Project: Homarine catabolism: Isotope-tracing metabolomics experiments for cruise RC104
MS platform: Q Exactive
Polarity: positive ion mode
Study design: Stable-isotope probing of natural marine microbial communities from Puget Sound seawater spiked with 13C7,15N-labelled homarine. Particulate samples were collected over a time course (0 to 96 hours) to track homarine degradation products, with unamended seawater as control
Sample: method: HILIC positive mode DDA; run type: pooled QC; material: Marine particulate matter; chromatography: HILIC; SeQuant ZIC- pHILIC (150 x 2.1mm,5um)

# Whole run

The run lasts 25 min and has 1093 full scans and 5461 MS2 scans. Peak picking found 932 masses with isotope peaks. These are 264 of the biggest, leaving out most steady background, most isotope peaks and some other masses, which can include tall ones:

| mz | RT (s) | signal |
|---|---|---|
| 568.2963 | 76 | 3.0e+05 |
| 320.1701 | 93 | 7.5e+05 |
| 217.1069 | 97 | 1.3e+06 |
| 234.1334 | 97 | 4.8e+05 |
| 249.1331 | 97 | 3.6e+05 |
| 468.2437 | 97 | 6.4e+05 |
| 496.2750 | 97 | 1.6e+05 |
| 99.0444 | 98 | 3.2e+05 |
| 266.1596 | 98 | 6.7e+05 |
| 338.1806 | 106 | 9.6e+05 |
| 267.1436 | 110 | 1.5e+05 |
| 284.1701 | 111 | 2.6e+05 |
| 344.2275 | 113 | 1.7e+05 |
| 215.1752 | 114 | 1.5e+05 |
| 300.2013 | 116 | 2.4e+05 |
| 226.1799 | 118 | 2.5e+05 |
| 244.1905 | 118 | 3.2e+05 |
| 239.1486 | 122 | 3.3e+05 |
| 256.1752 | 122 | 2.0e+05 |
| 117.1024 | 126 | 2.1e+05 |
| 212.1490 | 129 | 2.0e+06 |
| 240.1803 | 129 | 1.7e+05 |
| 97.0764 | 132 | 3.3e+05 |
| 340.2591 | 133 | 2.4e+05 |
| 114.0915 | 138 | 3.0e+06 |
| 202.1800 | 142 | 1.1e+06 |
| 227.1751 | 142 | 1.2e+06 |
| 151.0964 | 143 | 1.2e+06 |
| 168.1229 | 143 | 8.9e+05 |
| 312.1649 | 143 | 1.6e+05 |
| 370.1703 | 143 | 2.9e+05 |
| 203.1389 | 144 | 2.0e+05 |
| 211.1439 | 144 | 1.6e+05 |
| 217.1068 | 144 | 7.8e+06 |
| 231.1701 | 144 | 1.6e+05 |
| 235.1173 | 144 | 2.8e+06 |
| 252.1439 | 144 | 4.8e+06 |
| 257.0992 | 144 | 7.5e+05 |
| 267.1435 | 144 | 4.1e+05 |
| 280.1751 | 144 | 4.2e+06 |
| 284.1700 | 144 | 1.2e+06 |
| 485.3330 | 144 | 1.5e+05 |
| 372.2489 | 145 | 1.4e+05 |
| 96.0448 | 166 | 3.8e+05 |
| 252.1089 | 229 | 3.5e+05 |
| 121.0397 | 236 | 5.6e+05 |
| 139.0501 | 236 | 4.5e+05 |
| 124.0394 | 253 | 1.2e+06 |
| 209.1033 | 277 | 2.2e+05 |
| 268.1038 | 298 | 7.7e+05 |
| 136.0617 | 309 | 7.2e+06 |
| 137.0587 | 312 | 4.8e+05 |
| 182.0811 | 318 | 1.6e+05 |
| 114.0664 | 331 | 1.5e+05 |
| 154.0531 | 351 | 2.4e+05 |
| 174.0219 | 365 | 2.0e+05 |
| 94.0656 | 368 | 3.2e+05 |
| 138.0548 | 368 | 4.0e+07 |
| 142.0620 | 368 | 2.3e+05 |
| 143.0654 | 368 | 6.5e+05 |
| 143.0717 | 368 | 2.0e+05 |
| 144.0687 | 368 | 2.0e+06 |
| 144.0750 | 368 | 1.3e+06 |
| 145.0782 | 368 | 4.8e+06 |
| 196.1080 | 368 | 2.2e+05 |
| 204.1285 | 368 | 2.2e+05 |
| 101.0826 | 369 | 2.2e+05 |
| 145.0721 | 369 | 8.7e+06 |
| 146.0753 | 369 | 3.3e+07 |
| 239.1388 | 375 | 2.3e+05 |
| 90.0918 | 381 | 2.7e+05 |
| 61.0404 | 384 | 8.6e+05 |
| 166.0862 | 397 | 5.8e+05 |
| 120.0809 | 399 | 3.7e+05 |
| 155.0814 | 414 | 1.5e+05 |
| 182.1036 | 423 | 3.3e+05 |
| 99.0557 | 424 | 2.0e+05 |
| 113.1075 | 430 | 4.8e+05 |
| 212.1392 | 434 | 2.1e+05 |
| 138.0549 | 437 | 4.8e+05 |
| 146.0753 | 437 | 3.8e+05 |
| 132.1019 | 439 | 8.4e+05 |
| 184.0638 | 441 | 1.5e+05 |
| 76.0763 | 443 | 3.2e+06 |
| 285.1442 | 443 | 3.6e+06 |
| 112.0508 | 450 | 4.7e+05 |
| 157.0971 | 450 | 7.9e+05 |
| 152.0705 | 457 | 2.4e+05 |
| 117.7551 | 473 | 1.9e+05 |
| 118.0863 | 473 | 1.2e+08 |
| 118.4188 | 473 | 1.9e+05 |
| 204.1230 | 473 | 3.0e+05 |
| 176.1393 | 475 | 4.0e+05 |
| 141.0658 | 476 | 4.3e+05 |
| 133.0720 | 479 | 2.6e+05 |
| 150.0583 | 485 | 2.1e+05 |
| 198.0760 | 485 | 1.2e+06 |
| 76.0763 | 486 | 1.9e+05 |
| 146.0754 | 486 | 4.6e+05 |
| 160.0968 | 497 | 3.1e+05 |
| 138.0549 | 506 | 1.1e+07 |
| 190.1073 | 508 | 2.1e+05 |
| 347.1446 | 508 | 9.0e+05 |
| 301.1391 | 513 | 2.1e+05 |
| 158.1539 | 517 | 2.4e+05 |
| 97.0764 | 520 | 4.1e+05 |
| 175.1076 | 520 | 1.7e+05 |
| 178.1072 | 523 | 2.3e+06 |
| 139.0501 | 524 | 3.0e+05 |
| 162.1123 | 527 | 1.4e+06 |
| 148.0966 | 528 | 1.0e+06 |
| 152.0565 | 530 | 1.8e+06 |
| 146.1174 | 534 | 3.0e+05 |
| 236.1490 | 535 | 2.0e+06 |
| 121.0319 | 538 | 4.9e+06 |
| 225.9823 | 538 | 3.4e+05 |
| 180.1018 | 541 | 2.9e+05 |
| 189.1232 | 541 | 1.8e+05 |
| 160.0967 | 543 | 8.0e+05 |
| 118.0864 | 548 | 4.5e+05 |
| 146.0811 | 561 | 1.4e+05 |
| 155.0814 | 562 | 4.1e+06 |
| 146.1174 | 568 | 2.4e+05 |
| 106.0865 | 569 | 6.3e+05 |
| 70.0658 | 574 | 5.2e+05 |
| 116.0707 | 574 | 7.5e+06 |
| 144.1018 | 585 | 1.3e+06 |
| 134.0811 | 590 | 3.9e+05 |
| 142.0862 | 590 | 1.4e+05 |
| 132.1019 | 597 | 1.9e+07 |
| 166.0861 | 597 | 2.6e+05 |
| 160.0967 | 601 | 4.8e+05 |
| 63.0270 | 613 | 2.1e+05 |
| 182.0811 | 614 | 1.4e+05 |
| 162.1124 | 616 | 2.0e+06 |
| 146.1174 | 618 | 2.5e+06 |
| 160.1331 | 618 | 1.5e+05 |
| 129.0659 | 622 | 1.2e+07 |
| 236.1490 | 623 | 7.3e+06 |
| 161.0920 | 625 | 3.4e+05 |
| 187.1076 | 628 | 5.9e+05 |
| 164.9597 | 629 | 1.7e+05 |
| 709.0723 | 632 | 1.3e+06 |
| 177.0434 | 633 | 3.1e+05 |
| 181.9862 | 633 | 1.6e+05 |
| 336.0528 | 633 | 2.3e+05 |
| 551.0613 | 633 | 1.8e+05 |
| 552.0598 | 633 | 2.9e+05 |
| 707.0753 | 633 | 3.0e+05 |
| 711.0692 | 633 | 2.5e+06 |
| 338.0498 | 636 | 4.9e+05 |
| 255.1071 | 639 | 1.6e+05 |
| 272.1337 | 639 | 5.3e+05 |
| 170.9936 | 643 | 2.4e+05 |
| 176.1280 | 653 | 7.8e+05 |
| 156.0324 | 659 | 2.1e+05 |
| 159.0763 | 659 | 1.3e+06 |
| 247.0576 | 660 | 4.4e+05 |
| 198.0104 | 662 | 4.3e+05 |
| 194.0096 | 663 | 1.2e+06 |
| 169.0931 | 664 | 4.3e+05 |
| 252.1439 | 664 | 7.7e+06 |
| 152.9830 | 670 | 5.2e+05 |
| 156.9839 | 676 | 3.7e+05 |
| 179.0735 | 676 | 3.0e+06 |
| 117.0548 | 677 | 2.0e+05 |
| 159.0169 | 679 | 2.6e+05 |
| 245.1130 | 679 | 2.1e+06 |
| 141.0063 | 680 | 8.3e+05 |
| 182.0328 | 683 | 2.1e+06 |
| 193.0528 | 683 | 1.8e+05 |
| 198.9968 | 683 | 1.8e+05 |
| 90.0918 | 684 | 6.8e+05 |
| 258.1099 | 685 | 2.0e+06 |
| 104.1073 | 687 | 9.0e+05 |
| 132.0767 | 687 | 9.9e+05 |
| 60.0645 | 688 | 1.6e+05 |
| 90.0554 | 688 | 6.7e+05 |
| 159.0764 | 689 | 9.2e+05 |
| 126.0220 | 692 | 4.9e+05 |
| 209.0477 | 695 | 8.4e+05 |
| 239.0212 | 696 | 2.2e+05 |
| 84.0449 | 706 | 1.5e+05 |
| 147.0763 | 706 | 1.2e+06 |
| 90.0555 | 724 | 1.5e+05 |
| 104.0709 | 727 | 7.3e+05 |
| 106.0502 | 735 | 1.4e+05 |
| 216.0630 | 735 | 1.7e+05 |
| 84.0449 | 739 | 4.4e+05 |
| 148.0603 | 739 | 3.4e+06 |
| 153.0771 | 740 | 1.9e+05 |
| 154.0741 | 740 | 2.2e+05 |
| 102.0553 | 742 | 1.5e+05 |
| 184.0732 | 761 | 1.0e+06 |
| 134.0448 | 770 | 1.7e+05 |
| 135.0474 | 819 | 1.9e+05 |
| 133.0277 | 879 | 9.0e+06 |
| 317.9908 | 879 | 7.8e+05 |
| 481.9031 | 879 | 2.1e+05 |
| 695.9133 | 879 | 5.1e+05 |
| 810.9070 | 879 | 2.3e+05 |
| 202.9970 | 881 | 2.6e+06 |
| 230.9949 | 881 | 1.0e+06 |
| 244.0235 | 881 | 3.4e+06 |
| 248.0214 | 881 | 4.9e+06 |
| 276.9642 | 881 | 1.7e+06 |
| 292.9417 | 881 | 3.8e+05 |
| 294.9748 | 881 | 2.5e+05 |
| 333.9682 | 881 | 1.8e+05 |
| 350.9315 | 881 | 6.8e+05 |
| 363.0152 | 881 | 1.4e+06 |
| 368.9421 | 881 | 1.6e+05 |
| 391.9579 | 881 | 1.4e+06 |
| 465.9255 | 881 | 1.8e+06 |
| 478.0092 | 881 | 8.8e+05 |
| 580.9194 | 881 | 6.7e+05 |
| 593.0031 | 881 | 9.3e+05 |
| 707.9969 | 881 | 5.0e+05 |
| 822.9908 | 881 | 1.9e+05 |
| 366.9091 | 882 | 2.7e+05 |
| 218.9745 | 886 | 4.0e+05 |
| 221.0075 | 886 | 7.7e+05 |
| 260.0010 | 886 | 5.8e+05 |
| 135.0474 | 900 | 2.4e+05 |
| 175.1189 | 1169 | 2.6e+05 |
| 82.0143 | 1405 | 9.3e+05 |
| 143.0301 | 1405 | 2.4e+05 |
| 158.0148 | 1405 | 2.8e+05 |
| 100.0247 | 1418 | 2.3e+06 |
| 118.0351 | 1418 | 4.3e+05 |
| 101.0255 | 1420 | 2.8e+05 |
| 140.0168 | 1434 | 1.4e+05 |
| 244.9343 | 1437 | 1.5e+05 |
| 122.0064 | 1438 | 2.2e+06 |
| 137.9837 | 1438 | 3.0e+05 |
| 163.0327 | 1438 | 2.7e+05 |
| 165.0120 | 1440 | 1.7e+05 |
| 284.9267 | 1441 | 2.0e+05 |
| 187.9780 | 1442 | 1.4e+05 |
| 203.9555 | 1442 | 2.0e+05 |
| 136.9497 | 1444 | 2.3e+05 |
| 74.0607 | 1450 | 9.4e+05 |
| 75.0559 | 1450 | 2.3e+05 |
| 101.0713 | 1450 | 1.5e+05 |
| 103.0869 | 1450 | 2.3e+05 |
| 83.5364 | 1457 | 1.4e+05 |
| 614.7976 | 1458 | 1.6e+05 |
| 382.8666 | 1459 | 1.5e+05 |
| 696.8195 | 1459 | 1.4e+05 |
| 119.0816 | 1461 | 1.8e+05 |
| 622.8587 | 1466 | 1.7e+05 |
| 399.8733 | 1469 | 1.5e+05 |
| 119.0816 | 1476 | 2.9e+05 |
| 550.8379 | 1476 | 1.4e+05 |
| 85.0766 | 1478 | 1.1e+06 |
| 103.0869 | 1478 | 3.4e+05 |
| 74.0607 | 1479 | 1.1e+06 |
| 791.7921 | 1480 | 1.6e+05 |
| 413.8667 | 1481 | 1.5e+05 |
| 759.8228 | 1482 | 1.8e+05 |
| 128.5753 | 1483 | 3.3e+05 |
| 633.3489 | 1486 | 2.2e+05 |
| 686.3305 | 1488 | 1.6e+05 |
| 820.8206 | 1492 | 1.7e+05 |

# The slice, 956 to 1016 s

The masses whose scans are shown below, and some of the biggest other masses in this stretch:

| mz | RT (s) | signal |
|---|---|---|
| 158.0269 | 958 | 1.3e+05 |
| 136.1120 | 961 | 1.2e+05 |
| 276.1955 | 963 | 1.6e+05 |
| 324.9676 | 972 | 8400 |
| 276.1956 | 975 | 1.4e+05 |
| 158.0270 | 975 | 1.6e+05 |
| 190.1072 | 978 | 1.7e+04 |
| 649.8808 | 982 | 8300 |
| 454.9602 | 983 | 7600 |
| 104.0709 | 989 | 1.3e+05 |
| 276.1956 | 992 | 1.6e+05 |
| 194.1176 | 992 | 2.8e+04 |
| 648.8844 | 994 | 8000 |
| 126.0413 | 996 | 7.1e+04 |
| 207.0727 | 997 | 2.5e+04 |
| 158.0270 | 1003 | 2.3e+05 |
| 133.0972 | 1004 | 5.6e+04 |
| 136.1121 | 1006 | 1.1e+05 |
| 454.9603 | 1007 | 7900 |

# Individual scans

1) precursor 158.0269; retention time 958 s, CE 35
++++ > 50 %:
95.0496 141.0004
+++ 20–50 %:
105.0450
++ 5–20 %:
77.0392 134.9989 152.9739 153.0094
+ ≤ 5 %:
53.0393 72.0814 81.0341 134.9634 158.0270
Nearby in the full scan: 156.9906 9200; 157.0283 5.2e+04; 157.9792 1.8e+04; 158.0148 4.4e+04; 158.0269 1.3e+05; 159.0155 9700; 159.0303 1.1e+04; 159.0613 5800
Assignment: Neutral formula C6H7NO2S ([M+H]+); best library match Benzenesulfonamide, SMILES N=S(=O)(O)c1ccccc1.
Annotated peaks:
- 53.0393 C4H5+
- 77.0392 C6H5+ phenyl
- 81.0341 C5H5O+ loss of CH3NOS
- 95.0496 C6H7O+ loss of HNOS
- 141.0004 C6H5O2S+ loss of NH3
- 158.0270 precursor

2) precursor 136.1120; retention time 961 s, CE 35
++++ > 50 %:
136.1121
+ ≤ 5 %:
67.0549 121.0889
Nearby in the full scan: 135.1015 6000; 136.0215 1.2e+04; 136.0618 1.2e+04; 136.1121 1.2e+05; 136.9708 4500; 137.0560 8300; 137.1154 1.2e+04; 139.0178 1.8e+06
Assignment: Ion formula C9H14N+; adduct and structure open. (p = 1.00).
Annotated peaks:
- 67.0549 C5H7+ loss of C4H7N
- 121.0889 C8H11N+•
- 136.1121 precursor

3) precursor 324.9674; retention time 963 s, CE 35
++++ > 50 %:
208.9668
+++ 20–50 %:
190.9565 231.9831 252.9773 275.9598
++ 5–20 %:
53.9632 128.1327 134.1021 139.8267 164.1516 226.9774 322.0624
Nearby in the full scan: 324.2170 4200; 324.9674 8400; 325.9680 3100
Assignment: Reads as inorganic or metal-containing ion. (p = 0.65)

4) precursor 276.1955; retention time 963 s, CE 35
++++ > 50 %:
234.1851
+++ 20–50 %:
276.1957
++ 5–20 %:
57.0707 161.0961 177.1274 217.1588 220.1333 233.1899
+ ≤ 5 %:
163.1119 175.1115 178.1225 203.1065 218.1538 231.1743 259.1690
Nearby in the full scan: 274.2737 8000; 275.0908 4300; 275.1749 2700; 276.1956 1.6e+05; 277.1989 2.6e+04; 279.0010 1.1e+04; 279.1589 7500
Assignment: Ion formula C17H26NO2+; adduct and structure open. (p = 0.93).
Annotated peaks:
- 57.0707 C4H9+
- 161.0961 C11H13O+
- 177.1274 C12H17O+ loss of C5H9NO
- 217.1588 C15H21O+ loss of C2H5NO
- 220.1333 C13H18NO2+ loss of C4H8
- 233.1899 C16H25O+ loss of HNCO
- 234.1851 C15H24NO+ loss of C2H2O
- 259.1690 C17H23O2+ loss of NH3
- 276.1957 precursor
Structure candidates for C17H25NO2 [M+H]+, most likely first:
- CC(C)(C)c1cc(C2CC(=O)N2)cc(C(C)(C)C)c1O (in silico) (0.10)
- 3-(3,5-ditert-butyl-2-hydroxyphenyl)prop-2-enamide, CC(C)(C)c1cc(C=CC(N)=O)c(O)c(C(C)(C)C)c1 (0.03)
- something else (0.87)

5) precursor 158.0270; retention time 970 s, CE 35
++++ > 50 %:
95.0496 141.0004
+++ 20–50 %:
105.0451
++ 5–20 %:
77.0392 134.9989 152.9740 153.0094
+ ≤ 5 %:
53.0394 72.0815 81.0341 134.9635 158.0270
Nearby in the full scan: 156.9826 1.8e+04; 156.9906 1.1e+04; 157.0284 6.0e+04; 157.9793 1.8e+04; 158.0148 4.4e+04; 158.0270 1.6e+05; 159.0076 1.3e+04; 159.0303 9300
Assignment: C6H7NO2S, seen as [M+H]+. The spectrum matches Benzenesulfonamide, N=S(=O)(O)c1ccccc1 (MSI level 2).
Annotated peaks:
- 53.0394 C4H5+
- 77.0392 C6H5+ phenyl
- 81.0341 C5H5O+ loss of CH3NOS
- 95.0496 C6H7O+ loss of HNOS
- 141.0004 C6H5O2S+ loss of NH3
- 158.0270 precursor

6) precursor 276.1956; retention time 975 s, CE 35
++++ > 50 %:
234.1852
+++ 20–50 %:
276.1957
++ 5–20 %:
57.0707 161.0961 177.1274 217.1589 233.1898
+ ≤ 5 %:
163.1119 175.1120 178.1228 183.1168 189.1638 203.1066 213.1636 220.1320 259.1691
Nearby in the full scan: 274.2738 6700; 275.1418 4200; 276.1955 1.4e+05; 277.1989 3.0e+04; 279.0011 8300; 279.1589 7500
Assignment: Ion formula C17H26NO2+; adduct and structure open. (p = 0.93).
Annotated peaks:
- 57.0707 C4H9+
- 161.0961 C11H13O+
- 177.1274 C12H17O+ loss of C5H9NO
- 203.1066 C13H15O2+ loss of C4H11N
- 217.1589 C15H21O+ loss of C2H5NO
- 233.1898 C16H25O+ loss of HNCO
- 234.1852 C15H24NO+ loss of C2H2O
- 259.1691 C17H23O2+ loss of NH3
- 276.1957 precursor
Structure candidates for C17H25NO2 [M+H]+, most likely first:
- CC(C)(C)c1cc(C2CC(=O)N2)cc(C(C)(C)C)c1O (in silico) (0.10)
- 3-(3,5-ditert-butyl-2-hydroxyphenyl)prop-2-enamide, CC(C)(C)c1cc(C=CC(N)=O)c(O)c(C(C)(C)C)c1 (0.03)
- something else (0.87)

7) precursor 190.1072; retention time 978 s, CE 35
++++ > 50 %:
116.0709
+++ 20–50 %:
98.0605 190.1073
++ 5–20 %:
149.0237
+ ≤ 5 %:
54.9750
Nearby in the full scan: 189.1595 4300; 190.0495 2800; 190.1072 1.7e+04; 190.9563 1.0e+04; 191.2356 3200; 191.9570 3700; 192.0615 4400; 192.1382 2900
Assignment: Ion formula C8H16NO4+; adduct and structure open. (p = 1.00).
Annotated peaks:
- 98.0605 C5H8NO+ loss of C3H8O3
- 116.0709 C5H10NO2+ loss of C3H6O2
- 190.1073 precursor

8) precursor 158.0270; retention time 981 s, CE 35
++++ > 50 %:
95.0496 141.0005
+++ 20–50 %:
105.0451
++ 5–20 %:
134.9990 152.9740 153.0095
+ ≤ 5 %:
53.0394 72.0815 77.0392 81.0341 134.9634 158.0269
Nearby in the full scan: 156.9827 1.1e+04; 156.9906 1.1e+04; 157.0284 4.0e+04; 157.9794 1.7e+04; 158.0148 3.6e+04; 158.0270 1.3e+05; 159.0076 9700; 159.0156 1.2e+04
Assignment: Putatively Benzenesulfonamide (C6H7NO2S, [M+H]+): c1ccc(S(=N)(=O)O)cc1.
Annotated peaks:
- 53.0394 C4H5+
- 77.0392 C6H5+ phenyl
- 81.0341 C5H5O+ loss of CH3NOS
- 95.0496 C6H7O+ loss of HNOS
- 141.0005 C6H5O2S+ loss of NH3
- 158.0269 precursor

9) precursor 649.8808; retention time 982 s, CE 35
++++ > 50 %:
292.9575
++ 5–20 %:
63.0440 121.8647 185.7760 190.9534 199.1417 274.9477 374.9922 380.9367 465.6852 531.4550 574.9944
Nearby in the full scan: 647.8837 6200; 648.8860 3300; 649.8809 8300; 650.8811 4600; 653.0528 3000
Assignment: Reads as inorganic or metal-containing ion. (p = 0.65)

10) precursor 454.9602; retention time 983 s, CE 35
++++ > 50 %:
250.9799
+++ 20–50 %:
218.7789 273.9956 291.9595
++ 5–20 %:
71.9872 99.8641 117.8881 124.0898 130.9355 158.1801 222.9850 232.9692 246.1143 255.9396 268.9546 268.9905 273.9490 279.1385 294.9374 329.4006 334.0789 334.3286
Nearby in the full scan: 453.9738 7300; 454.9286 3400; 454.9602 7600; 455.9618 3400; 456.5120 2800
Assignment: Reads as inorganic or metal-containing ion. (p = 0.80)

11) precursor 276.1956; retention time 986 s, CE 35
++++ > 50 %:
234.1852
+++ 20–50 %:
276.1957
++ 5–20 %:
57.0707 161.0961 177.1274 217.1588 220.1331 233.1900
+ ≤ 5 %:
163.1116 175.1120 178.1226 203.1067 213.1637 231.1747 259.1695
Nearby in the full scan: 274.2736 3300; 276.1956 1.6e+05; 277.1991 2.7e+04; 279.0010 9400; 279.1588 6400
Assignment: Ion formula C17H26NO2+; adduct and structure open. (p = 0.93).
Annotated peaks:
- 57.0707 C4H9+
- 161.0961 C11H13O+
- 177.1274 C12H17O+ loss of C5H9NO
- 217.1588 C15H21O+ loss of C2H5NO
- 220.1331 C13H18NO2+ loss of C4H8
- 233.1900 C16H25O+ loss of HNCO
- 234.1852 C15H24NO+ loss of C2H2O
- 259.1695 C17H23O2+ loss of NH3
- 276.1957 precursor
Structure candidates for C17H25NO2 [M+H]+, most likely first:
- CC(C)(C)c1cc(C2CC(=O)N2)cc(C(C)(C)C)c1O (in silico) (0.10)
- 3-(3,5-ditert-butyl-2-hydroxyphenyl)prop-2-enamide, CC(C)(C)c1cc(C=CC(N)=O)c(O)c(C(C)(C)C)c1 (0.03)
- something else (0.87)

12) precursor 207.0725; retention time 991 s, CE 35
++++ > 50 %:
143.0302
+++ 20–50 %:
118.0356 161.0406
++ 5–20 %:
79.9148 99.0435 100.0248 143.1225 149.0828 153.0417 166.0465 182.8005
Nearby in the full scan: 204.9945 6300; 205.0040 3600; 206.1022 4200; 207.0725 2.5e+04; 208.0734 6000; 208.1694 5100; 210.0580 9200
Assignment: Neutral losses: 3 H2O to 153.0417.

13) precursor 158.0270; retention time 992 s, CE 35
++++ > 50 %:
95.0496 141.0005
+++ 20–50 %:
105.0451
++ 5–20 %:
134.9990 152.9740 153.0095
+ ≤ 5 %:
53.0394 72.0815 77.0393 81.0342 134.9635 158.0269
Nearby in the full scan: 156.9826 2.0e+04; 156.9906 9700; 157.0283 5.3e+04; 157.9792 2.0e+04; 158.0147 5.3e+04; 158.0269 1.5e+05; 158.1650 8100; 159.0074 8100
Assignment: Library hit: Benzenesulfonamide; C6H7NO2S; [M+H]+; N=S(=O)(O)c1ccccc1.
Annotated peaks:
- 53.0394 C4H5+
- 77.0393 C6H5+ phenyl
- 81.0342 C5H5O+ loss of CH3NOS
- 95.0496 C6H7O+ loss of HNOS
- 141.0005 C6H5O2S+ loss of NH3
- 158.0269 precursor

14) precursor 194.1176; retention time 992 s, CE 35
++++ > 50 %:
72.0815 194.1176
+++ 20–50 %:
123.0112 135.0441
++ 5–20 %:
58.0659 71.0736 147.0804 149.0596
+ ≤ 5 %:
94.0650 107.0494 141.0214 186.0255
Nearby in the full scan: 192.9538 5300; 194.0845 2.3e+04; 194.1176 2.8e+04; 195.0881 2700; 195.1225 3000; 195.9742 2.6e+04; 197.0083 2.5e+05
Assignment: Ion formula C11H16NO2+; adduct and structure open. (p = 1.00).
Annotated peaks:
- 58.0659 C3H8N+
- 72.0815 C4H10N+
- 135.0441 C8H7O2+ loss of C3H9N
- 147.0804 C10H11O+ loss of CH5NO
- 149.0596 C9H9O2+ loss of C2H7N
- 194.1176 precursor

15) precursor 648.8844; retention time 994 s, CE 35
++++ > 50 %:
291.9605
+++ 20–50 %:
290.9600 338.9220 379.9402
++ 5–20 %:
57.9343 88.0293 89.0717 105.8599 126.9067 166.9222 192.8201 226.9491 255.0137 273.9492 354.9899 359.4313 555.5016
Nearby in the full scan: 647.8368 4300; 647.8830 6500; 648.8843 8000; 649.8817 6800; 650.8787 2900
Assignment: Reads as inorganic or metal-containing ion. (p = 0.65)

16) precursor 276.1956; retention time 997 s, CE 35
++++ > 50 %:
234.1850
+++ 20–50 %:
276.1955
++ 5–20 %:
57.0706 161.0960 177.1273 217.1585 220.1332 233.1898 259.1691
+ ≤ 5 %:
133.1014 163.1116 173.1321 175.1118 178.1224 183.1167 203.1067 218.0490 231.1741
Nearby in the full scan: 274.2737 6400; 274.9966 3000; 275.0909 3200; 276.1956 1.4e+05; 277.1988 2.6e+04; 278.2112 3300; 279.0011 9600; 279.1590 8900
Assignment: Ion formula C17H26NO2+; adduct and structure open. (p = 0.93).
Annotated peaks:
- 57.0706 C4H9+
- 161.0960 C11H13O+
- 177.1273 C12H17O+ loss of C5H9NO
- 217.1585 C15H21O+ loss of C2H5NO
- 220.1332 C13H18NO2+ loss of C4H8
- 233.1898 C16H25O+ loss of HNCO
- 234.1850 C15H24NO+ loss of C2H2O
- 259.1691 C17H23O2+ loss of NH3
- 276.1955 precursor
Structure candidates for C17H25NO2 [M+H]+, most likely first:
- CC(C)(C)c1cc(C2CC(=O)N2)cc(C(C)(C)C)c1O (in silico) (0.10)
- 3-(3,5-ditert-butyl-2-hydroxyphenyl)prop-2-enamide, CC(C)(C)c1cc(C=CC(N)=O)c(O)c(C(C)(C)C)c1 (0.03)
- something else (0.87)

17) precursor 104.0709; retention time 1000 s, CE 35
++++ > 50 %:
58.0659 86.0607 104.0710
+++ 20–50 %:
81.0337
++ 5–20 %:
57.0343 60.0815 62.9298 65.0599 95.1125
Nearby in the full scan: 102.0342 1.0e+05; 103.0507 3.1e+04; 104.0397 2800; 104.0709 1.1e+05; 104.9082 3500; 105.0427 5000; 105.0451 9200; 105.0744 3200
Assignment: Ion C4H10NO2+, likely [M+H]+ of C4H9NO2; structure open. (p = 0.96).
Annotated peaks:
- 57.0343 C3H5O+ loss of CH5NO
- 58.0659 C3H8N+ loss of CH2O2
- 60.0815 C3H10N+ loss of CO2
- 86.0607 C4H8NO+ loss of H2O
- 104.0710 precursor
Structure candidates for C4H9NO2 [M+H]+, most likely first:
- 3-aminoisobutanoic acid, CC(CN)C(=O)O (0.45)
- something else (0.55)

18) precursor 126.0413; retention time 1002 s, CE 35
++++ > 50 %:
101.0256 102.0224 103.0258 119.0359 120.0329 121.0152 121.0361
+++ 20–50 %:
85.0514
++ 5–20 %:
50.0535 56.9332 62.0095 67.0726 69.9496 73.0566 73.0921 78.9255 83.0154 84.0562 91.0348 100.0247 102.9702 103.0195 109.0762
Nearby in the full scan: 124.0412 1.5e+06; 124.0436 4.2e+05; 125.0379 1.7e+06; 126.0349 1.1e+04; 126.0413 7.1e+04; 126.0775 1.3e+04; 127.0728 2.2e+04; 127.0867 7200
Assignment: No annotation.

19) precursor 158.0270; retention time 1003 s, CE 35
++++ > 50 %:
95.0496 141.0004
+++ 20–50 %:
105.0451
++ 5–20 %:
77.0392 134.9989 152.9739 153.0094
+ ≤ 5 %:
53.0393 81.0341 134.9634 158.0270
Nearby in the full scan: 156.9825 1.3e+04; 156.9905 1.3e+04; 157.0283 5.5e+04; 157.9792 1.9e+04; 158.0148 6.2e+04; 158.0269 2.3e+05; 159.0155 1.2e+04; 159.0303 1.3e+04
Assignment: [M+H]+, C6H7NO2S, N=S(=O)(O)c1ccccc1, Benzenesulfonamide [level 2].
Annotated peaks:
- 53.0393 C4H5+
- 77.0392 C6H5+ phenyl
- 81.0341 C5H5O+ loss of CH3NOS
- 95.0496 C6H7O+ loss of HNOS
- 141.0004 C6H5O2S+ loss of NH3
- 158.0270 precursor

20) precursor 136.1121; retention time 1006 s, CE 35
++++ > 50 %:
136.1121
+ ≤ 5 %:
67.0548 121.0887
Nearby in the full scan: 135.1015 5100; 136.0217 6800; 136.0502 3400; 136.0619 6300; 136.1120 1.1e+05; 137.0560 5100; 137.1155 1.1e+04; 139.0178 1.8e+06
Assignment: Ion formula C9H14N+; adduct and structure open. (p = 1.00).
Annotated peaks:
- 67.0548 C5H7+ loss of C4H7N
- 121.0887 C8H11N+•
- 136.1121 precursor

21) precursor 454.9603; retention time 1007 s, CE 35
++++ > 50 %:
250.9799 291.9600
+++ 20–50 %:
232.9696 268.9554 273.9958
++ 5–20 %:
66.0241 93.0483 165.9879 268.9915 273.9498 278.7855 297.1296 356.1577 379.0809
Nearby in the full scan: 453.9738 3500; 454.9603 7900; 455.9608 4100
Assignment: Reads as inorganic or metal-containing ion. (p = 0.80)

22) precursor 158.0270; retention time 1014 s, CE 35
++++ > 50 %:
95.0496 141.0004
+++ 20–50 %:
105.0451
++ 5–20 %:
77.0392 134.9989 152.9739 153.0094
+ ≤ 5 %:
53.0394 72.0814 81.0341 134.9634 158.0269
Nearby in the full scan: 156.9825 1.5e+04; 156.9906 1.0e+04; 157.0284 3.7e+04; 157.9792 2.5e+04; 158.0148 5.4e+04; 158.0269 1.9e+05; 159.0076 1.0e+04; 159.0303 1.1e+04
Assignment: Neutral formula C6H7NO2S ([M+H]+); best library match Benzenesulfonamide, SMILES N=S(=O)(O)c1ccccc1.
Annotated peaks:
- 53.0394 C4H5+
- 77.0392 C6H5+ phenyl
- 81.0341 C5H5O+ loss of CH3NOS
- 95.0496 C6H7O+ loss of HNOS
- 141.0004 C6H5O2S+ loss of NH3
- 158.0269 precursor

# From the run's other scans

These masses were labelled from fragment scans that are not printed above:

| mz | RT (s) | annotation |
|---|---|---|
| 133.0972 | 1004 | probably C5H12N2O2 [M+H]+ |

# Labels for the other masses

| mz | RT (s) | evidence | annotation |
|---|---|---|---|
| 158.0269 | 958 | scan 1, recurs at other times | putatively Benzenesulfonamide, C6H7NO2S [M+H]+ (perhaps background, or a peak's tail) |
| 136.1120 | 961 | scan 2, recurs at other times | C9H14N+ (perhaps background, or a peak's tail) |
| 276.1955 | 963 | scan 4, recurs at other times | C17H26NO2+ (perhaps background, or a peak's tail) |
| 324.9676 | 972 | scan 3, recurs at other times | probably an inorganic or metal-containing ion (perhaps background, or a peak's tail) |
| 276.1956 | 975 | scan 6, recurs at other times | C17H26NO2+ (perhaps background, or a peak's tail) |
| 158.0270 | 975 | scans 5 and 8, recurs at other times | putatively Benzenesulfonamide, C6H7NO2S [M+H]+ (perhaps background, or a peak's tail) |
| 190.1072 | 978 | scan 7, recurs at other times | C8H16NO4+ (perhaps background, or a peak's tail) |
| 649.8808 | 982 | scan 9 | probably an inorganic or metal-containing ion |
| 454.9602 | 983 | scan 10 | probably an inorganic or metal-containing ion |
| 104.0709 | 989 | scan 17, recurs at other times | probably C4H9NO2 [M+H]+ (perhaps background, or a peak's tail) |
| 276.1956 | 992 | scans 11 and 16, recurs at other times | C17H26NO2+ (perhaps background, or a peak's tail) |
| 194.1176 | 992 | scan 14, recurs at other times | C11H16NO2+ (perhaps background, or a peak's tail) |
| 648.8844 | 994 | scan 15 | probably an inorganic or metal-containing ion |
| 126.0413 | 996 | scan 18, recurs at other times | unassigned (perhaps background, or a peak's tail) |
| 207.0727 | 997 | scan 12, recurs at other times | unassigned (perhaps background, or a peak's tail) |
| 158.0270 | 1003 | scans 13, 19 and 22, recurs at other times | putatively Benzenesulfonamide, C6H7NO2S [M+H]+ (perhaps background, or a peak's tail) |
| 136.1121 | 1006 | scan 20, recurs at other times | C9H14N+ (perhaps background, or a peak's tail) |
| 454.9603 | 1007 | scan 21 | probably an inorganic or metal-containing ion |